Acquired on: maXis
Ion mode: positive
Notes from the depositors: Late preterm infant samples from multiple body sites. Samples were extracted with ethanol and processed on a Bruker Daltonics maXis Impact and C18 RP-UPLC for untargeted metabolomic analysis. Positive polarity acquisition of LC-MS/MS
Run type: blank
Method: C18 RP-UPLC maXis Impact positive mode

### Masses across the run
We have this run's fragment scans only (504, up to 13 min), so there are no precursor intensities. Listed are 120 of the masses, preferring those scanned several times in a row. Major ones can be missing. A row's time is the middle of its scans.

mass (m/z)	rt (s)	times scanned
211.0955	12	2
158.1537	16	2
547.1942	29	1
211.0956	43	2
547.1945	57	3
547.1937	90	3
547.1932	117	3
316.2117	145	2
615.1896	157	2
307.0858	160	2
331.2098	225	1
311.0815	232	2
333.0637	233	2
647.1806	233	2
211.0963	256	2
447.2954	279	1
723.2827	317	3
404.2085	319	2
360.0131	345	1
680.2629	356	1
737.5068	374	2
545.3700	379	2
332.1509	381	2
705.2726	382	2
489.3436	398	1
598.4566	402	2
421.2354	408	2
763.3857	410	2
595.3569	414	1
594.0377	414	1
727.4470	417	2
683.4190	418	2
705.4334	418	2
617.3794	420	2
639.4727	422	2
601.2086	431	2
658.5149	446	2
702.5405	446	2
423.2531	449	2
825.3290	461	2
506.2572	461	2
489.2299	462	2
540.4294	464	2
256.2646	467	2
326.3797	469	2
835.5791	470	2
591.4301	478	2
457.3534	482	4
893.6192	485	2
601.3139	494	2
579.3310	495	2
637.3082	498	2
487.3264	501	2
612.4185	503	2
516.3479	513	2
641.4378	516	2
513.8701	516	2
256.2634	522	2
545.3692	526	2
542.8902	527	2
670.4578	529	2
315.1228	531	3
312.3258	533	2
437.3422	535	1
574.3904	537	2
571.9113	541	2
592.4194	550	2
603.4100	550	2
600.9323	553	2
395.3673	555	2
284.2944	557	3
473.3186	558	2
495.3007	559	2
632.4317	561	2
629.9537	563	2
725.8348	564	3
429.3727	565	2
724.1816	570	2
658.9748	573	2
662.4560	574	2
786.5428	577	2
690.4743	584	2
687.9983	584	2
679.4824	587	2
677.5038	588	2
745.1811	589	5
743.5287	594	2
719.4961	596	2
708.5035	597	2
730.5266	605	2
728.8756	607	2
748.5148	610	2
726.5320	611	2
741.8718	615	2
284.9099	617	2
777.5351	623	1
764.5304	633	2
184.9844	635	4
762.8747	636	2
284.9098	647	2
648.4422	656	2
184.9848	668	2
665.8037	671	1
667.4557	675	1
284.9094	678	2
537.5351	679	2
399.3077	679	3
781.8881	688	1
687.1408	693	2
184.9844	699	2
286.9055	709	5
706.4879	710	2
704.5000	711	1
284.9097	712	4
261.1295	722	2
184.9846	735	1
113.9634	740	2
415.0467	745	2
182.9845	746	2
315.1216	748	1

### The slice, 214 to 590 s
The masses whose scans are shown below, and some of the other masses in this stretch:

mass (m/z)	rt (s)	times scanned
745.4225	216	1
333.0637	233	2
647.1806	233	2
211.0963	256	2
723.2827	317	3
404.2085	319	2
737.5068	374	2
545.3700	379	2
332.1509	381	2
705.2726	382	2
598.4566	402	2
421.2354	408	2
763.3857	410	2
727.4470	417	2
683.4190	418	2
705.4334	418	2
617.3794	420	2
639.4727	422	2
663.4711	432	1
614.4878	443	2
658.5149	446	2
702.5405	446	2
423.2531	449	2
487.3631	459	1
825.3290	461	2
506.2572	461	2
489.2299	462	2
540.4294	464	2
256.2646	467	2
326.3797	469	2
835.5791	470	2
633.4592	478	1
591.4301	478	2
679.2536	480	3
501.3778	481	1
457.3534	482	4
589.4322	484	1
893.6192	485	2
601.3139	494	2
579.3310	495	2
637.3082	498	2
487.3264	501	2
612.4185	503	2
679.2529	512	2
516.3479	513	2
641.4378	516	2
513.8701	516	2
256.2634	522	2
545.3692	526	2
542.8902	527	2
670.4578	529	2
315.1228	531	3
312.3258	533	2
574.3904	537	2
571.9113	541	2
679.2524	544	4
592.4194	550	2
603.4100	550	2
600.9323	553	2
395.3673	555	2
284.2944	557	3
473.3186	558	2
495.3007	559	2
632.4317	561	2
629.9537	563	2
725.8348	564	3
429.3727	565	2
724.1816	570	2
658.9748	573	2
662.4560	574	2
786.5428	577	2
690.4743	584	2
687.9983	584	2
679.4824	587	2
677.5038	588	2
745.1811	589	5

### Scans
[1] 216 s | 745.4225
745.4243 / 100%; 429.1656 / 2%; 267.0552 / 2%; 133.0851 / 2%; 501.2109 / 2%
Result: Best ion formula, uncertain: C32H66NaO17+. This ion alone may not settle the call.

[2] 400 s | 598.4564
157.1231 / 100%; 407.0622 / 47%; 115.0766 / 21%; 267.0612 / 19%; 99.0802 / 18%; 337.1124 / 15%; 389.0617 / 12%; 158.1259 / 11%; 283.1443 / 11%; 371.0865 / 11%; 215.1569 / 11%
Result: Best ion formula, uncertain: C30H64NO10+. This ion alone may not settle the call.
Peak assignments:
- 157.1231 C9H17O2+
- 115.0766 C6H11O2+
- 99.0802 C6H11O+

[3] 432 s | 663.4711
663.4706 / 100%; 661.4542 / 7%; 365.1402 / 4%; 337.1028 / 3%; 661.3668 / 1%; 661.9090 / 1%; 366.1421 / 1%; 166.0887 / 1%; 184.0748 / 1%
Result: Best ion formula, uncertain: C33H68NaO11+. This ion alone may not settle the call.

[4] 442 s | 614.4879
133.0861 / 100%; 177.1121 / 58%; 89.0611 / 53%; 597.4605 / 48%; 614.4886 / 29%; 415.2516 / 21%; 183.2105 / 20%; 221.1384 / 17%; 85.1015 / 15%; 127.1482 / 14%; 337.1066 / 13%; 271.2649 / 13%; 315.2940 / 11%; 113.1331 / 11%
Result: [M+NH4]+ of C31H64O10; a weak lead is CCCCCCCCCCCCCOCCOCCOCCOCCOCCOCCOCCOCCOCCO or something close to it.
Candidates for C31H64O10 [M+NH4]+, with the chance of each:
- CCCCCCCCCCCCCOCCOCCOCCOCCOCCOCCOCCOCCOCCO (0.37)
- CC(C)CCCCCCCCCCOCCOCCOCCOCCOCCOCCOCCOCCOCCO (0.06)
- CCCCCCCCCCC(C)COCCOCCOCCOCCOCCOCCOCCOCCOCCO (0.04)
- none of these (0.53)
Peak assignments:
- 614.4886 precursor
- 597.4605 C31H65O10+ (loss of NH3)
- 415.2516 C18H39O10+
- 271.2649 C17H35O2+
- 221.1384 C10H21O5+
- 183.2105 C13H27+
- 177.1121 C8H17O4+
- 133.0861 C6H13O3+
- 127.1482 C9H19+
- 113.1331 C8H17+
- 89.0611 C4H9O2+
- 85.1015 C6H13+

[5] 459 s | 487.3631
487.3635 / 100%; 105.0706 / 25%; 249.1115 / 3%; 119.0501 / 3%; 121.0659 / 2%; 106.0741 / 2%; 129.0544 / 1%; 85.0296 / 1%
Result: Ranked ion formulas (unconfirmed): C27H51O7+ 0.66. If right, neutral C27H50O7, [M+H]+. If C27H51O7+: fragment formulas: 249.1115 C14H17O4+, 129.0544 C6H9O3+, 121.0659 C8H9O+, 119.0501 C8H7O+, 105.0706 C8H9+.

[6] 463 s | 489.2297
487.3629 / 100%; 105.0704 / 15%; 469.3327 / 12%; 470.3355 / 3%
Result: Best ion formula, uncertain: C30H33O6+. This ion alone may not settle the call. Some main peaks are unassigned, so the spectrum may be mixed.

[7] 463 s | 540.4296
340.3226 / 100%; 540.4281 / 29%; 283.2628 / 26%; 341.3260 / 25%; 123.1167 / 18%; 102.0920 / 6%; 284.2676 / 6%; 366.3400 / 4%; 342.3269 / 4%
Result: Ion C31H58NO6+, likely [M+H]+ of C31H57NO6; structure open. Class: Fatty Acyls.
Candidates for C31H57NO6 [M+H]+, with the chance of each:
- CCCCCCCCCCCCCCCC(=O)OCCN1C(C)(C)CC(OC(=O)CCC(=O)O)CC1(C)C (in silico) (0.23)
- none of these (0.77)
Peak assignments:
- 540.4281 precursor
- 366.3400 C23H44NO2+
- 340.3226 C21H42NO2+
- 283.2628 C18H35O2+
- 123.1167 C9H15+
- 102.0920 C5H12NO+

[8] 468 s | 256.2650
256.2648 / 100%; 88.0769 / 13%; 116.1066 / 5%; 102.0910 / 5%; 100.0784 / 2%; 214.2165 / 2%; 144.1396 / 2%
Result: Likely Palmitamide, CCCCCCCCCCCCCCCC(N)=O or a close isomer (C16H33NO, [M+H]+). Class: Fatty Acyls.
Peak assignments:
- 256.2648 precursor
- 214.2165 C13H28NO+ (loss of C3H6)
- 144.1396 C8H18NO+
- 116.1066 C6H14NO+
- 102.0910 C5H12NO+
- 88.0769 C4H10NO+

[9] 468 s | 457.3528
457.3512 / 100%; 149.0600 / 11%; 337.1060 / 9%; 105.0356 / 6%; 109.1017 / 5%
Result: Best ion formula, uncertain: C24H50NaO6+. This ion alone may not settle the call.

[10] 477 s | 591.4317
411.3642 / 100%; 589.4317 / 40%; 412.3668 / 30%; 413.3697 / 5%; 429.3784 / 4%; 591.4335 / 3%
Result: Ion C35H59O7+, likely [M+H]+ of C35H58O7; structure open. A better scan would help confirm this.
Candidates for C35H58O7 [M+H]+, with the chance of each:
- CCC(CCC(C)C1CCC2C3C(=O)C=C4CC(OC5OC(CO)C(O)C(O)C5O)CCC4(C)C3CCC12C)C(C)C (0.43)
- none of these (0.57)
Peak assignments:
- 429.3784 C29H49O2+
- 411.3642 C29H47O+

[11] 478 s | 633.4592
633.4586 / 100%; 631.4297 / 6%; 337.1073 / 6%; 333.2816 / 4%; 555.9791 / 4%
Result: Best ion formula, uncertain: C32H66NaO10+. This ion alone may not settle the call.

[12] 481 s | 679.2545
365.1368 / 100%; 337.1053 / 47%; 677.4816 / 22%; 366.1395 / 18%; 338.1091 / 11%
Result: Ranked ion formulas (unconfirmed): C40H39O10+ 0.17.

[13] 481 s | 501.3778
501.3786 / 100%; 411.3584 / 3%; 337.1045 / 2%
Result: Best ion formula, uncertain: C26H54NaO7+. This ion alone may not settle the call.

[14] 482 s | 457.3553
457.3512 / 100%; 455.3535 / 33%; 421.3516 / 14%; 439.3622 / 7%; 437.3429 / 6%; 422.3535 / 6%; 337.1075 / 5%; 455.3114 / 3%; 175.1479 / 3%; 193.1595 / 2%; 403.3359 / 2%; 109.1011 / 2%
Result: Best ion formula, uncertain: C30H47O3+. What was isolated is the M+2 isotope of that ion.

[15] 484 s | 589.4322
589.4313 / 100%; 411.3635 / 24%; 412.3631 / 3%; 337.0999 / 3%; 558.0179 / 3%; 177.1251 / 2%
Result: [M+Na]+ of C30H62O9; a weak lead is CCCCCCCCCCCCCCOCCOCCOCCOCCOCCOCCOCCOCCO or something close to it. This ion alone may not settle the call.

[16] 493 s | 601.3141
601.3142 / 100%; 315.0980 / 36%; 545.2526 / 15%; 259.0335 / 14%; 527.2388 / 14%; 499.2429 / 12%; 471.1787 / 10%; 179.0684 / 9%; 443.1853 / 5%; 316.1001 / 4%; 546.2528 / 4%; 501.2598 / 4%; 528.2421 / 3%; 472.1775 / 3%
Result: Ion C28H51NaO10P+, likely [M+Na]+ of C28H51O10P; structure open. A better scan would help confirm this.
Peak assignments:
- 601.3142 precursor
- 545.2526 C24H43NaO10P+ (loss of C4H8)
- 527.2388 C24H41NaO9P+ (loss of C4H10O)
- 471.1787 C20H33NaO9P+
- 179.0684 C8H12NaO3+

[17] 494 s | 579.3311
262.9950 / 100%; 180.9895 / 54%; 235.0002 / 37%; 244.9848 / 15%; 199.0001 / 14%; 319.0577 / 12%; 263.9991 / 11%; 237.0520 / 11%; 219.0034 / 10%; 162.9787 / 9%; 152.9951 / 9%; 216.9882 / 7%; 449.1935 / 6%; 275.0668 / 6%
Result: Appears at about the same time as scan 16, and the two masses fit one molecule, C28H51O10P, as [M+Na]+ there and [M+H]+ here. The ion is then C28H52O10P+.
Candidates for C28H51O10P [M+H]+, with the chance of each:
- CCCCOC(=O)CC(C(=O)OCCCC)P(=O)(OCCCC)C(CC(=O)OCCCC)C(=O)OCCCC (in silico) (0.13)
- none of these (0.87)
Peak assignments:
- 449.1935 C20H34O9P+
- 275.0668 C11H16O6P+
- 244.9848 C8H6O7P+
- 237.0520 C8H14O6P+
- 219.0034 C7H8O6P+
- 216.9882 C7H6O6P+
- 199.0001 C4H8O7P+
- 180.9895 C4H6O6P+
- 162.9787 C4H4O5P+
- 152.9951 C3H6O5P+

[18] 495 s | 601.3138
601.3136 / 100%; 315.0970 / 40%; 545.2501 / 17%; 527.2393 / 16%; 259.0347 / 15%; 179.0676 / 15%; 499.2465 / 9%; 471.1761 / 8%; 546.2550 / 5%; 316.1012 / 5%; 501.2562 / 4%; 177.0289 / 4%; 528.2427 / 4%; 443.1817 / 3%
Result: Ion C28H51NaO10P+, likely [M+Na]+ of C28H51O10P; structure open. A better scan would help confirm this.
Peak assignments:
- 601.3136 precursor
- 545.2501 C24H43NaO10P+ (loss of C4H8)
- 527.2393 C24H41NaO9P+ (loss of C4H10O)
- 471.1761 C20H33NaO9P+
- 443.1817 C19H33NaO8P+
- 179.0676 C8H12NaO3+
- 177.0289 C4H11NaO4P+

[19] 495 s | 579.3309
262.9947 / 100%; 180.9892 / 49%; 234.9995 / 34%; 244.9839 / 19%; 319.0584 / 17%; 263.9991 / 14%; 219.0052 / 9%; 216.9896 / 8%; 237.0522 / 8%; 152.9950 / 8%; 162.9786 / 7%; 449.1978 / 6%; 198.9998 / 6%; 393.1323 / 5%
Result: Appears at about the same time as scan 16, and the two masses fit one molecule, C28H51O10P, as [M+Na]+ there and [M+H]+ here. So this ion is probably C28H52O10P+.
Candidates for C28H51O10P [M+H]+, with the chance of each:
- CCCCOC(=O)CC(C(=O)OCCCC)P(=O)(OCCCC)C(CC(=O)OCCCC)C(=O)OCCCC (in silico) (0.13)
- none of these (0.87)
Peak assignments:
- 449.1978 C20H34O9P+
- 393.1323 C16H26O9P+
- 262.9947 C8H8O8P+
- 244.9839 C8H6O7P+
- 234.9995 C7H8O7P+
- 219.0052 C7H8O6P+
- 216.9896 C7H6O6P+
- 198.9998 C4H8O7P+
- 180.9892 C4H6O6P+
- 162.9786 C4H4O5P+
- 152.9950 C3H6O5P+

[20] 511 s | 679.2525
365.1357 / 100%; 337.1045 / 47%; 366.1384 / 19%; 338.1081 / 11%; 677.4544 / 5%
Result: Ranked ion formulas (unconfirmed): C40H39O10+ 0.16.

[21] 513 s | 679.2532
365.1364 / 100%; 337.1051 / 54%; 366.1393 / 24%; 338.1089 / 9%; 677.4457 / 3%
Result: Ranked ion formulas (unconfirmed): C40H39O10+ 0.17.

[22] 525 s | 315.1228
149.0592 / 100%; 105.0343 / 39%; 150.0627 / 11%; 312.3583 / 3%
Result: Likely Diethylene glycol dibenzoate, O=C(OCCOCCOC(=O)c1ccccc1)c1ccccc1 or a close isomer (C18H18O5, [M+H]+).
Candidates for C18H18O5 [M+H]+, with the chance of each:
- Diethylene glycol dibenzoate, O=C(OCCOCCOC(=O)c1ccccc1)c1ccccc1 (0.42)
- none of these (0.58)
Peak assignments:
- 149.0592 C9H9O2+
- 105.0343 C7H5O+

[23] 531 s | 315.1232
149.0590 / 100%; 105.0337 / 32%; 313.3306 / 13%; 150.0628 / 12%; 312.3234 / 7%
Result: Likely Diethylene glycol dibenzoate, O=C(OCCOCCOC(=O)c1ccccc1)c1ccccc1 or a close isomer (C18H18O5, [M+H]+).
Candidates for C18H18O5 [M+H]+, with the chance of each:
- Diethylene glycol dibenzoate, O=C(OCCOCCOC(=O)c1ccccc1)c1ccccc1 (0.42)
- none of these (0.58)
Peak assignments:
- 149.0590 C9H9O2+
- 105.0337 C7H5O+

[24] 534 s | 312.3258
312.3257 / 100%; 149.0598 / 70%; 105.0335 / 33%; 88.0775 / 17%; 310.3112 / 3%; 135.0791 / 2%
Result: Ion formula C20H42NO+; adduct and structure open. A better scan would help confirm this.

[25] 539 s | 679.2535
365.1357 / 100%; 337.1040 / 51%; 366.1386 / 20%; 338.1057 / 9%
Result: Ranked ion formulas (unconfirmed): C40H39O10+ 0.12.

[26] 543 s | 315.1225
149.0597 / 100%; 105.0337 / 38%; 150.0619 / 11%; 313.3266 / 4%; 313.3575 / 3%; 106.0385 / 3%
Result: Likely Diethylene glycol dibenzoate, O=C(OCCOCCOC(=O)c1ccccc1)c1ccccc1 or a close isomer (C18H18O5, [M+H]+).
Candidates for C18H18O5 [M+H]+, with the chance of each:
- Diethylene glycol dibenzoate, O=C(OCCOCCOC(=O)c1ccccc1)c1ccccc1 (0.42)
- none of these (0.58)
Peak assignments:
- 149.0597 C9H9O2+
- 105.0337 C7H5O+

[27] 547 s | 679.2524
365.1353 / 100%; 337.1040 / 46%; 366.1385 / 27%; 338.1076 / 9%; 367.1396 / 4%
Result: Ranked ion formulas (unconfirmed): C40H39O10+ 0.19.

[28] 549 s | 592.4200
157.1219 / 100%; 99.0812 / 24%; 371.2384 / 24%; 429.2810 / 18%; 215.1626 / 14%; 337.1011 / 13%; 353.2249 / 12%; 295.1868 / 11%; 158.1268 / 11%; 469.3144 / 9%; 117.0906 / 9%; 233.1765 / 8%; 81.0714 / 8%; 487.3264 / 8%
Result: Best ion formula, uncertain: C32H59NNaO7+. This ion alone may not settle the call.
Peak assignments:
- 371.2384 C18H36NaO6+
- 295.1868 C15H28NaO4+
- 233.1765 C12H25O4+
- 215.1626 C12H23O3+
- 157.1219 C9H17O2+
- 117.0906 C6H13O2+
- 99.0812 C6H11O+
- 81.0714 C6H9+

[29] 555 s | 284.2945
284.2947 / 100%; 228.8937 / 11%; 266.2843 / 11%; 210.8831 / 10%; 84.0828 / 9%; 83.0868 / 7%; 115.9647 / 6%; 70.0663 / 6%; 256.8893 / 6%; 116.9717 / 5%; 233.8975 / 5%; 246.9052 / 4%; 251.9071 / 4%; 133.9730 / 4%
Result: Ion C18H38NO+, likely [M+H]+ of C18H37NO; structure open.

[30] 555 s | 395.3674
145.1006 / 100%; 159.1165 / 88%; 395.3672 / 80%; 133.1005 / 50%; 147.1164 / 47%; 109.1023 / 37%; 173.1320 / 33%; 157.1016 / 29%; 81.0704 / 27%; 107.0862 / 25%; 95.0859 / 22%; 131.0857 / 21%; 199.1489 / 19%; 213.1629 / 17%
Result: Best ion formula, uncertain: C29H47+.
Candidates, with the chance of each:
- Ikshusterol, CCC(CCC(C)C1CCC2C3C(O)C=C4CC(O)CCC4(C)C3CCC12C)C(C)C as [M+H-2H2O]+ (0.19)
- Stigmast-4-ene-3,6-diol, CCC(CCC(C)C1CCC2C3CC(O)C4=CC(O)CCC4(C)C3CCC12C)C(C)C as [M+H-2H2O]+ (0.04)
- CCC(CCC(C)C1CCC2C3C=CC4=CC=CCC4(C)C3CCC12C)C(C)C as [M+H]+ (0.04)
- none of these (0.73)
Peak assignments:
- 395.3672 precursor
- 213.1629 C16H21+
- 199.1489 C15H19+
- 173.1320 C13H17+
- 159.1165 C12H15+
- 157.1016 C12H13+
- 147.1164 C11H15+
- 145.1006 C11H13+
- 133.1005 C10H13+
- 131.0857 C10H11+
- 109.1023 C8H13+
- 107.0862 C8H11+
- 95.0859 C7H11+
- 81.0704 C6H9+

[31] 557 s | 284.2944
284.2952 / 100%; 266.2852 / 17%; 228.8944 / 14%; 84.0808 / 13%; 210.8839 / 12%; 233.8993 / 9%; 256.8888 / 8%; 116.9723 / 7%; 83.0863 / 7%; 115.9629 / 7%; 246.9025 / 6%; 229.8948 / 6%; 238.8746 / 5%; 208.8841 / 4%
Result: Ion C18H38NO+, likely [M+H]+ of C18H37NO; structure open.

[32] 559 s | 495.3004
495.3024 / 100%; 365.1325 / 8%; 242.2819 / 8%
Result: Ion formula C29H45NaO3P+; adduct and structure open. This ion alone may not settle the call.

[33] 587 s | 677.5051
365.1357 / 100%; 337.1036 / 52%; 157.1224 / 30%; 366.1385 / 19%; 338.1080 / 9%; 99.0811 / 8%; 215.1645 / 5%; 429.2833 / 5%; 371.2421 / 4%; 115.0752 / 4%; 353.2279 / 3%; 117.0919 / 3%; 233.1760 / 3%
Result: Ranked ion formulas (unconfirmed): C37H74O8P+ 0.10.

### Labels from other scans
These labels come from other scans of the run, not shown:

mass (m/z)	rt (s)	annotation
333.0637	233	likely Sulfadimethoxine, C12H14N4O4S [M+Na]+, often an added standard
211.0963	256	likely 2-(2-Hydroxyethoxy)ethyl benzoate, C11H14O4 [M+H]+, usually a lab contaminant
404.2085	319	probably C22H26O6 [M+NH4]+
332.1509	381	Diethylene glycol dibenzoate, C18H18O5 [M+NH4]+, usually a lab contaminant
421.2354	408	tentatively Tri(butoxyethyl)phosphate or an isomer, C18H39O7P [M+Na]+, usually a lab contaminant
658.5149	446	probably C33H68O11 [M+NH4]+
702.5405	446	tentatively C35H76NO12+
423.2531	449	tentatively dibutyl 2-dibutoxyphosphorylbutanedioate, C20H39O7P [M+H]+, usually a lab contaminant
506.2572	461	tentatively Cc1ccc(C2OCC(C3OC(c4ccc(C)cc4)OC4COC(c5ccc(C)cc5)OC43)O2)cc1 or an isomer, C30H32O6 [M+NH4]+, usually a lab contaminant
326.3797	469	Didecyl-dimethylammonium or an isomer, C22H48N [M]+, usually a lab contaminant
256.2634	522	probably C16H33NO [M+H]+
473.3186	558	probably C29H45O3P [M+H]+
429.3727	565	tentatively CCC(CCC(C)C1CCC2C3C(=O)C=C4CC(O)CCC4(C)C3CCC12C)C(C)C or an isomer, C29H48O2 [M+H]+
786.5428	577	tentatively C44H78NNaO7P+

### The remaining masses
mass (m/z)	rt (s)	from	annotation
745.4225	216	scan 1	tentatively C32H66NaO17+
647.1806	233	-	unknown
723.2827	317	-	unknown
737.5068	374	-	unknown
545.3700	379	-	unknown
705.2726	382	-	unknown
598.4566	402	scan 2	tentatively C30H64NO10+
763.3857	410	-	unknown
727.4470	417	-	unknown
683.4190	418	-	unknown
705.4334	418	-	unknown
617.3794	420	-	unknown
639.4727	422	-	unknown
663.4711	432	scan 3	tentatively C33H68NaO11+
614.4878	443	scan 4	tentatively CCCCCCCCCCCCCOCCOCCOCCOCCOCCOCCOCCOCCOCCO or an isomer, C31H64O10 [M+NH4]+, usually a lab contaminant
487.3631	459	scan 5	unknown
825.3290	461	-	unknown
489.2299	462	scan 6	tentatively C30H33O6+ (the spectrum may be mixed)
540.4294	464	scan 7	probably C31H57NO6 [M+H]+
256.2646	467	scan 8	likely Palmitamide or an isomer, C16H33NO [M+H]+, usually a lab contaminant
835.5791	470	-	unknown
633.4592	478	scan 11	tentatively C32H66NaO10+, in a PEG-type series, so probably a contaminant
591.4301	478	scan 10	probably C35H58O7 [M+H]+
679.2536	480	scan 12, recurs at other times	unknown (perhaps background, or a peak's tail)
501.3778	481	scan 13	tentatively C26H54NaO7+, in a PEG-type series, so probably a contaminant
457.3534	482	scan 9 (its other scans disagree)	tentatively C24H50NaO6+, in a PEG-type series, so probably a contaminant
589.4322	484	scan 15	tentatively CCCCCCCCCCCCCCOCCOCCOCCOCCOCCOCCOCCOCCO or an isomer, C30H62O9 [M+Na]+, usually a lab contaminant
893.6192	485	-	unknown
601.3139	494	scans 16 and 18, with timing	probably [M+Na]+ of the molecule that gives 579.3310 (C28H51O10P)
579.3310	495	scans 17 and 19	probably C28H51O10P [M+H]+
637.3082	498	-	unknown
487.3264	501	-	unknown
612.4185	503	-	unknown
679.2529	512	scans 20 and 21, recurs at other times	unknown (perhaps background, or a peak's tail)
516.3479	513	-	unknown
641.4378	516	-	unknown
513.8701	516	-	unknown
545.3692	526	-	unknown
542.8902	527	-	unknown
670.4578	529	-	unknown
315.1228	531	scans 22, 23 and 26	likely Diethylene glycol dibenzoate or an isomer, C18H18O5 [M+H]+, usually a lab contaminant
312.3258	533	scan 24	probably C20H42NO+
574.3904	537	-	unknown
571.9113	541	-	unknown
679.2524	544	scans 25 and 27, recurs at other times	unknown (perhaps background, or a peak's tail)
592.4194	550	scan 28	tentatively C32H59NNaO7+
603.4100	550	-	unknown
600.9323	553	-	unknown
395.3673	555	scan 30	tentatively C29H47+
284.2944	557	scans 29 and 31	probably C18H37NO [M+H]+
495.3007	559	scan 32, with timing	probably [M+Na]+ of the molecule that gives 473.3186 (C29H45O3P)
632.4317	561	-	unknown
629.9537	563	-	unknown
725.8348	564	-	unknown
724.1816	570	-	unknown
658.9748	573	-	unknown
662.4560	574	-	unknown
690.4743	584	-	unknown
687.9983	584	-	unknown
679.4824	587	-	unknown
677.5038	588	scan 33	unknown
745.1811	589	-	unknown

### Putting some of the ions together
- At 495 s, 2 masses probably come from one molecule, C28H51O10P: 579.3310 [M+H]+ and 601.3139 [M+Na]+.
- At 558 s, 2 masses probably come from one molecule, C29H45O3P: 473.3186 [M+H]+ and 495.3007 [M+Na]+.